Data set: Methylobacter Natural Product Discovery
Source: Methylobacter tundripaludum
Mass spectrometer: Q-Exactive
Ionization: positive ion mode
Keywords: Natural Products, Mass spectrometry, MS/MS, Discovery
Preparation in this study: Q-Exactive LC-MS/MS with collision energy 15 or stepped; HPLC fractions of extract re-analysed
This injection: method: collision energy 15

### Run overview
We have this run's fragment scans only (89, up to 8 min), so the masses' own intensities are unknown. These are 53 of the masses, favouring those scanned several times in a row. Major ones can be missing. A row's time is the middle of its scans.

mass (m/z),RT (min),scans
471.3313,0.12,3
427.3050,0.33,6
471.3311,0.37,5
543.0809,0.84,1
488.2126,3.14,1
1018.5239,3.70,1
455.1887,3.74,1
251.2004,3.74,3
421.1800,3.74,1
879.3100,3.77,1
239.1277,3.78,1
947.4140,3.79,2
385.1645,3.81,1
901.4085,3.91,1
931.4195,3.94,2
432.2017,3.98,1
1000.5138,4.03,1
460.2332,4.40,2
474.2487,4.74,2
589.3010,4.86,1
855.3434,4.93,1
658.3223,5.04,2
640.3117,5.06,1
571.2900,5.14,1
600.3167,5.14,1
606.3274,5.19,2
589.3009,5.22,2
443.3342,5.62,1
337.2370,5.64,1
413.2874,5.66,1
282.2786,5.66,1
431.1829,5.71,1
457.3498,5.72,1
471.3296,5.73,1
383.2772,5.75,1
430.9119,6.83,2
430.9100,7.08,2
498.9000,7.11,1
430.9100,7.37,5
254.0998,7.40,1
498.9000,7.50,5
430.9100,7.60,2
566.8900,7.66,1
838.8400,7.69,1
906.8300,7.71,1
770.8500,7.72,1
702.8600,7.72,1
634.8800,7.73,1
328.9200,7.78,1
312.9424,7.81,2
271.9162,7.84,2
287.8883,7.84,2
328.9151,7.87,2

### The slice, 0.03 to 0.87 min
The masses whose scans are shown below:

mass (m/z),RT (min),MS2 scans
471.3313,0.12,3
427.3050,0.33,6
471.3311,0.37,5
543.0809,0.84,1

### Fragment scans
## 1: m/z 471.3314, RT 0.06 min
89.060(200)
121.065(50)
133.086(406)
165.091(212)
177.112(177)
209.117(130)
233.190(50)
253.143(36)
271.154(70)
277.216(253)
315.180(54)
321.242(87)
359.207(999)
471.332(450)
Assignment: [M+H]+ of C26H46O7; best candidate, uncertain: CC(C)(C)CC(C)(C)c1ccc(OCCOCCOCCOCCOCCOCCO)cc1. Class: Benzene and substituted derivatives.
Peaks:
  471.332 C26H47O7+ (precursor)
  359.207 C18H31O7+
  321.242 C20H33O3+
  315.180 C16H27O6+
  277.216 C18H29O2+
  271.154 C14H23O5+
  233.190 C16H25O+
  209.117 C12H17O3+
  165.091 C10H13O2+
  121.065 C8H9O+
Candidates for C26H46O7 [M+H]+, with the chance of each:
  CC(C)(C)CC(C)(C)c1ccc(OCCOCCOCCOCCOCCOCCO)cc1 (69%)
  none of these (31%)

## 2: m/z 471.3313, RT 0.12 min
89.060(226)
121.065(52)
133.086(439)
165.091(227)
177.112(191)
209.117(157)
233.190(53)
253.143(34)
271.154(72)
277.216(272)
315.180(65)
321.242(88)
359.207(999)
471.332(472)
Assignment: [M+H]+ of C26H46O7; best candidate, uncertain: CC(C)(C)CC(C)(C)c1ccc(OCCOCCOCCOCCOCCOCCO)cc1. Class: Benzene and substituted derivatives.
Peaks:
  471.332 C26H47O7+ (precursor)
  359.207 C18H31O7+
  321.242 C20H33O3+
  315.180 C16H27O6+
  277.216 C18H29O2+
  271.154 C14H23O5+
  233.190 C16H25O+
  209.117 C12H17O3+
  165.091 C10H13O2+
  121.065 C8H9O+
Candidates for C26H46O7 [M+H]+, with the chance of each:
  CC(C)(C)CC(C)(C)c1ccc(OCCOCCOCCOCCOCCOCCO)cc1 (69%)
  none of these (31%)

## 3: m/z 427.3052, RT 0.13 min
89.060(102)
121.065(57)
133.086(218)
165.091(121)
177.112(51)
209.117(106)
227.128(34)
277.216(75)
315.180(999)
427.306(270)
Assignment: [M+H]+ of C24H42O6; best candidate, uncertain: CC(C)(C)CC(C)(C)c1ccc(OCCOCCOCCOCCOCCO)cc1. Class: Benzene and substituted derivatives.
Peaks:
  427.306 C24H43O6+ (precursor)
  315.180 C16H27O6+
  277.216 C18H29O2+
  209.117 C12H17O3+
  165.091 C10H13O2+
  121.065 C8H9O+
Candidates for C24H42O6 [M+H]+, with the chance of each:
  CC(C)(C)CC(C)(C)c1ccc(OCCOCCOCCOCCOCCO)cc1 (57%)
  CCCCCC(C)(C)c1ccc(OCCOCCOCCOCCOCCO)cc1 (7%)
  none of these (36%)

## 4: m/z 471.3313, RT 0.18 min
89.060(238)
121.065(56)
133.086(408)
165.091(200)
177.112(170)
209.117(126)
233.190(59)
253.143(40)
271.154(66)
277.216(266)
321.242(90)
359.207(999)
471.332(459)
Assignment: [M+H]+ of C26H46O7; best candidate, uncertain: CC(C)(C)CC(C)(C)c1ccc(OCCOCCOCCOCCOCCOCCO)cc1. Class: Benzene and substituted derivatives.
Peaks:
  471.332 C26H47O7+ (precursor)
  359.207 C18H31O7+
  321.242 C20H33O3+
  277.216 C18H29O2+
  271.154 C14H23O5+
  253.143 C14H21O4+
  233.190 C16H25O+
  209.117 C12H17O3+
  165.091 C10H13O2+
  121.065 C8H9O+
Candidates for C26H46O7 [M+H]+, with the chance of each:
  CC(C)(C)CC(C)(C)c1ccc(OCCOCCOCCOCCOCCOCCO)cc1 (69%)
  none of these (31%)

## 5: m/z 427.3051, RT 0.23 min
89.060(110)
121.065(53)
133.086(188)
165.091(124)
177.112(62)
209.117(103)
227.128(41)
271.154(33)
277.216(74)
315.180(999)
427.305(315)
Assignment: [M+H]+ of C24H42O6; best candidate, uncertain: CC(C)(C)CC(C)(C)c1ccc(OCCOCCOCCOCCOCCO)cc1. Class: Benzene and substituted derivatives.
Peaks:
  427.305 C24H43O6+ (precursor)
  315.180 C16H27O6+
  277.216 C18H29O2+
  227.128 C12H19O4+
  209.117 C12H17O3+
  165.091 C10H13O2+
  121.065 C8H9O+
Candidates for C24H42O6 [M+H]+, with the chance of each:
  CC(C)(C)CC(C)(C)c1ccc(OCCOCCOCCOCCOCCO)cc1 (57%)
  CCCCCC(C)(C)c1ccc(OCCOCCOCCOCCOCCO)cc1 (7%)
  none of these (36%)

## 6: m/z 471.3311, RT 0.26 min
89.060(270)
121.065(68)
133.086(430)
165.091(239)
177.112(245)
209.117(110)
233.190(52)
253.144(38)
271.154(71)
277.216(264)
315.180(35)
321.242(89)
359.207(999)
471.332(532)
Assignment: [M+H]+ of C26H46O7; best candidate, uncertain: CC(C)(C)CC(C)(C)c1ccc(OCCOCCOCCOCCOCCOCCO)cc1. Class: Benzene and substituted derivatives.
Peaks:
  471.332 C26H47O7+ (precursor)
  359.207 C18H31O7+
  321.242 C20H33O3+
  277.216 C18H29O2+
  271.154 C14H23O5+
  233.190 C16H25O+
  209.117 C12H17O3+
  165.091 C10H13O2+
  121.065 C8H9O+
Candidates for C26H46O7 [M+H]+, with the chance of each:
  CC(C)(C)CC(C)(C)c1ccc(OCCOCCOCCOCCOCCOCCO)cc1 (62%)
  none of these (38%)

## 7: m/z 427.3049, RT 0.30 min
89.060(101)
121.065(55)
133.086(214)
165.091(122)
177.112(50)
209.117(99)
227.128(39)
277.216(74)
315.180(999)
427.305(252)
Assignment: [M+H]+ of C24H42O6; best candidate, uncertain: CC(C)(C)CC(C)(C)c1ccc(OCCOCCOCCOCCOCCO)cc1. Class: Benzene and substituted derivatives.
Peaks:
  427.305 C24H43O6+ (precursor)
  315.180 C16H27O6+
  277.216 C18H29O2+
  209.117 C12H17O3+
  165.091 C10H13O2+
  121.065 C8H9O+
Candidates for C24H42O6 [M+H]+, with the chance of each:
  CC(C)(C)CC(C)(C)c1ccc(OCCOCCOCCOCCOCCO)cc1 (57%)
  CCCCCC(C)(C)c1ccc(OCCOCCOCCOCCOCCO)cc1 (7%)
  none of these (36%)

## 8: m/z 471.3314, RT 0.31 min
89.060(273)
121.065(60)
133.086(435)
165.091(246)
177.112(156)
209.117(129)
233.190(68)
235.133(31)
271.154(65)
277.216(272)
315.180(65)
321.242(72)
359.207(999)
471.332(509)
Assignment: [M+H]+ of C26H46O7; best candidate, uncertain: CC(C)(C)CC(C)(C)c1ccc(OCCOCCOCCOCCOCCOCCO)cc1. Class: Benzene and substituted derivatives.
Peaks:
  471.332 C26H47O7+ (precursor)
  359.207 C18H31O7+
  321.242 C20H33O3+
  315.180 C16H27O6+
  277.216 C18H29O2+
  271.154 C14H23O5+
  233.190 C16H25O+
  209.117 C12H17O3+
  165.091 C10H13O2+
  121.065 C8H9O+
Candidates for C26H46O7 [M+H]+, with the chance of each:
  CC(C)(C)CC(C)(C)c1ccc(OCCOCCOCCOCCOCCOCCO)cc1 (69%)
  none of these (31%)

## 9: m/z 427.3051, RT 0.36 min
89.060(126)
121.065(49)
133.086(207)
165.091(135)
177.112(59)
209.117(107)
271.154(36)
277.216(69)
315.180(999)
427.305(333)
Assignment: [M+H]+ of C24H42O6, probably CC(C)(C)CC(C)(C)c1ccc(OCCOCCOCCOCCOCCO)cc1. Class: Benzene and substituted derivatives.
Peaks:
  427.305 C24H43O6+ (precursor)
  315.180 C16H27O6+ (piece *c1ccc(OCCOCCOCCOCCOCCO)cc1)
  277.216 C18H29O2+ (piece *CCOCCOc1ccc(C(C)(C)CC(C)(C)C)cc1)
  209.117 C12H17O3+
  165.091 C10H13O2+
  121.065 C8H9O+
Candidates for C24H42O6 [M+H]+, with the chance of each:
  CC(C)(C)CC(C)(C)c1ccc(OCCOCCOCCOCCOCCO)cc1 (71%)
  none of these (29%)

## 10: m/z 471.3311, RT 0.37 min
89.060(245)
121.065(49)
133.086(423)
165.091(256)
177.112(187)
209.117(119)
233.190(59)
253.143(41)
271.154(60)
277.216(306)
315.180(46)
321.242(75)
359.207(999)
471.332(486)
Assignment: [M+H]+ of C26H46O7; best candidate, uncertain: CC(C)(C)CC(C)(C)c1ccc(OCCOCCOCCOCCOCCOCCO)cc1. Class: Benzene and substituted derivatives.
Peaks:
  471.332 C26H47O7+ (precursor)
  359.207 C18H31O7+
  321.242 C20H33O3+
  315.180 C16H27O6+
  277.216 C18H29O2+
  271.154 C14H23O5+
  253.143 C14H21O4+
  233.190 C16H25O+
  209.117 C12H17O3+
  165.091 C10H13O2+
  121.065 C8H9O+
Candidates for C26H46O7 [M+H]+, with the chance of each:
  CC(C)(C)CC(C)(C)c1ccc(OCCOCCOCCOCCOCCOCCO)cc1 (69%)
  none of these (31%)

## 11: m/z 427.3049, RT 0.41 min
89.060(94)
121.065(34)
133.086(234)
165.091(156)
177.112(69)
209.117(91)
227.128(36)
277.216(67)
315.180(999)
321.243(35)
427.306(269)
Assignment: [M+H]+ of C24H42O6; best candidate, uncertain: CC(C)(C)CC(C)(C)c1ccc(OCCOCCOCCOCCOCCO)cc1. Class: Benzene and substituted derivatives.
Peaks:
  427.306 C24H43O6+ (precursor)
  315.180 C16H27O6+
  277.216 C18H29O2+
  209.117 C12H17O3+
  165.091 C10H13O2+
Candidates for C24H42O6 [M+H]+, with the chance of each:
  CC(C)(C)CC(C)(C)c1ccc(OCCOCCOCCOCCOCCO)cc1 (57%)
  CCCCCC(C)(C)c1ccc(OCCOCCOCCOCCOCCO)cc1 (7%)
  none of these (36%)

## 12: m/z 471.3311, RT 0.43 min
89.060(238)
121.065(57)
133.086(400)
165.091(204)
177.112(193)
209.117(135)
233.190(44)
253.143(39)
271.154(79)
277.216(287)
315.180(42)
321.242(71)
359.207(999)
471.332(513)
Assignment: [M+H]+ of C26H46O7; best candidate, uncertain: CC(C)(C)CC(C)(C)c1ccc(OCCOCCOCCOCCOCCOCCO)cc1. Class: Benzene and substituted derivatives.
Peaks:
  471.332 C26H47O7+ (precursor)
  359.207 C18H31O7+
  321.242 C20H33O3+
  315.180 C16H27O6+
  277.216 C18H29O2+
  271.154 C14H23O5+
  233.190 C16H25O+
  209.117 C12H17O3+
  165.091 C10H13O2+
  121.065 C8H9O+
Candidates for C26H46O7 [M+H]+, with the chance of each:
  CC(C)(C)CC(C)(C)c1ccc(OCCOCCOCCOCCOCCOCCO)cc1 (69%)
  none of these (31%)

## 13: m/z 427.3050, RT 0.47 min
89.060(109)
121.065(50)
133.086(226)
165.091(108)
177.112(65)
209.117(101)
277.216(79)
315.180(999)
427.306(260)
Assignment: [M+H]+ of C24H42O6, probably CC(C)(C)CC(C)(C)c1ccc(OCCOCCOCCOCCOCCO)cc1. Class: Benzene and substituted derivatives.
Peaks:
  427.306 C24H43O6+ (precursor)
  315.180 C16H27O6+ (piece *c1ccc(OCCOCCOCCOCCOCCO)cc1)
  277.216 C18H29O2+ (piece *CCOCCOc1ccc(C(C)(C)CC(C)(C)C)cc1)
  209.117 C12H17O3+
  165.091 C10H13O2+
  121.065 C8H9O+
Candidates for C24H42O6 [M+H]+, with the chance of each:
  CC(C)(C)CC(C)(C)c1ccc(OCCOCCOCCOCCOCCO)cc1 (71%)
  none of these (29%)

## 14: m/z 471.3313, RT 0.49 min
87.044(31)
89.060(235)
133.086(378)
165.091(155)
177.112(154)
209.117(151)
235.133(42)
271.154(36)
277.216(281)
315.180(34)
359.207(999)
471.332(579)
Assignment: Candidate ion formulas, none certain: C26H47O7+, score 0.73. Top candidate: [M+H]+ of C26H46O7. Under C26H47O7+: assigned product ions: 359.207 C18H31O7+, 277.216 C18H29O2+, 235.133 C14H19O3+, 209.117 C12H17O3+, 165.091 C10H13O2+. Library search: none.

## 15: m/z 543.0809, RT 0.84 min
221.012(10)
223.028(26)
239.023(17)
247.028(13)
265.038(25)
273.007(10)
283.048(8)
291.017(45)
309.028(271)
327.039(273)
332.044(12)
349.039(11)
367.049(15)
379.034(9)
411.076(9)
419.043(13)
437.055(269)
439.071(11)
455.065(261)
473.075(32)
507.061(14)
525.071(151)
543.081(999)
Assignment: Best ion formula, uncertain: C21H19ClF3N6O4S+.
Peaks:
  543.081 C21H19ClF3N6O4S+ (precursor)
  525.071 C21H17ClF3N6O3S+ loss of H2O
  507.061 C21H15ClF3N6O2S+ loss of 2 H2O
Candidates for C21H18ClF3N6O4S [M+H]+, with the chance of each:
  Cc1nc(C2OC(CO)C(O)C(n3cc(-c4cc(F)c(F)c(F)c4)cn3)C2O)n(-c2ncc(Cl)s2)n1 (39%)
  none of these (61%)

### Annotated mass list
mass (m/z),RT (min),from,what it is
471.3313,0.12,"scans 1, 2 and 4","tentatively CC(C)(C)CC(C)(C)c1ccc(OCCOCCOCCOCCOCCOCCO)cc1, C26H46O7 [M+H]+, usually a lab contaminant"
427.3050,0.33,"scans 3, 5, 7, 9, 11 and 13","likely CC(C)(C)CC(C)(C)c1ccc(OCCOCCOCCOCCOCCO)cc1, C24H42O6 [M+H]+, usually a lab contaminant"
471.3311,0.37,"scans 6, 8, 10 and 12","tentatively CC(C)(C)CC(C)(C)c1ccc(OCCOCCOCCOCCOCCOCCO)cc1, C26H46O7 [M+H]+, usually a lab contaminant"
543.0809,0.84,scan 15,tentatively C21H19ClF3N6O4S+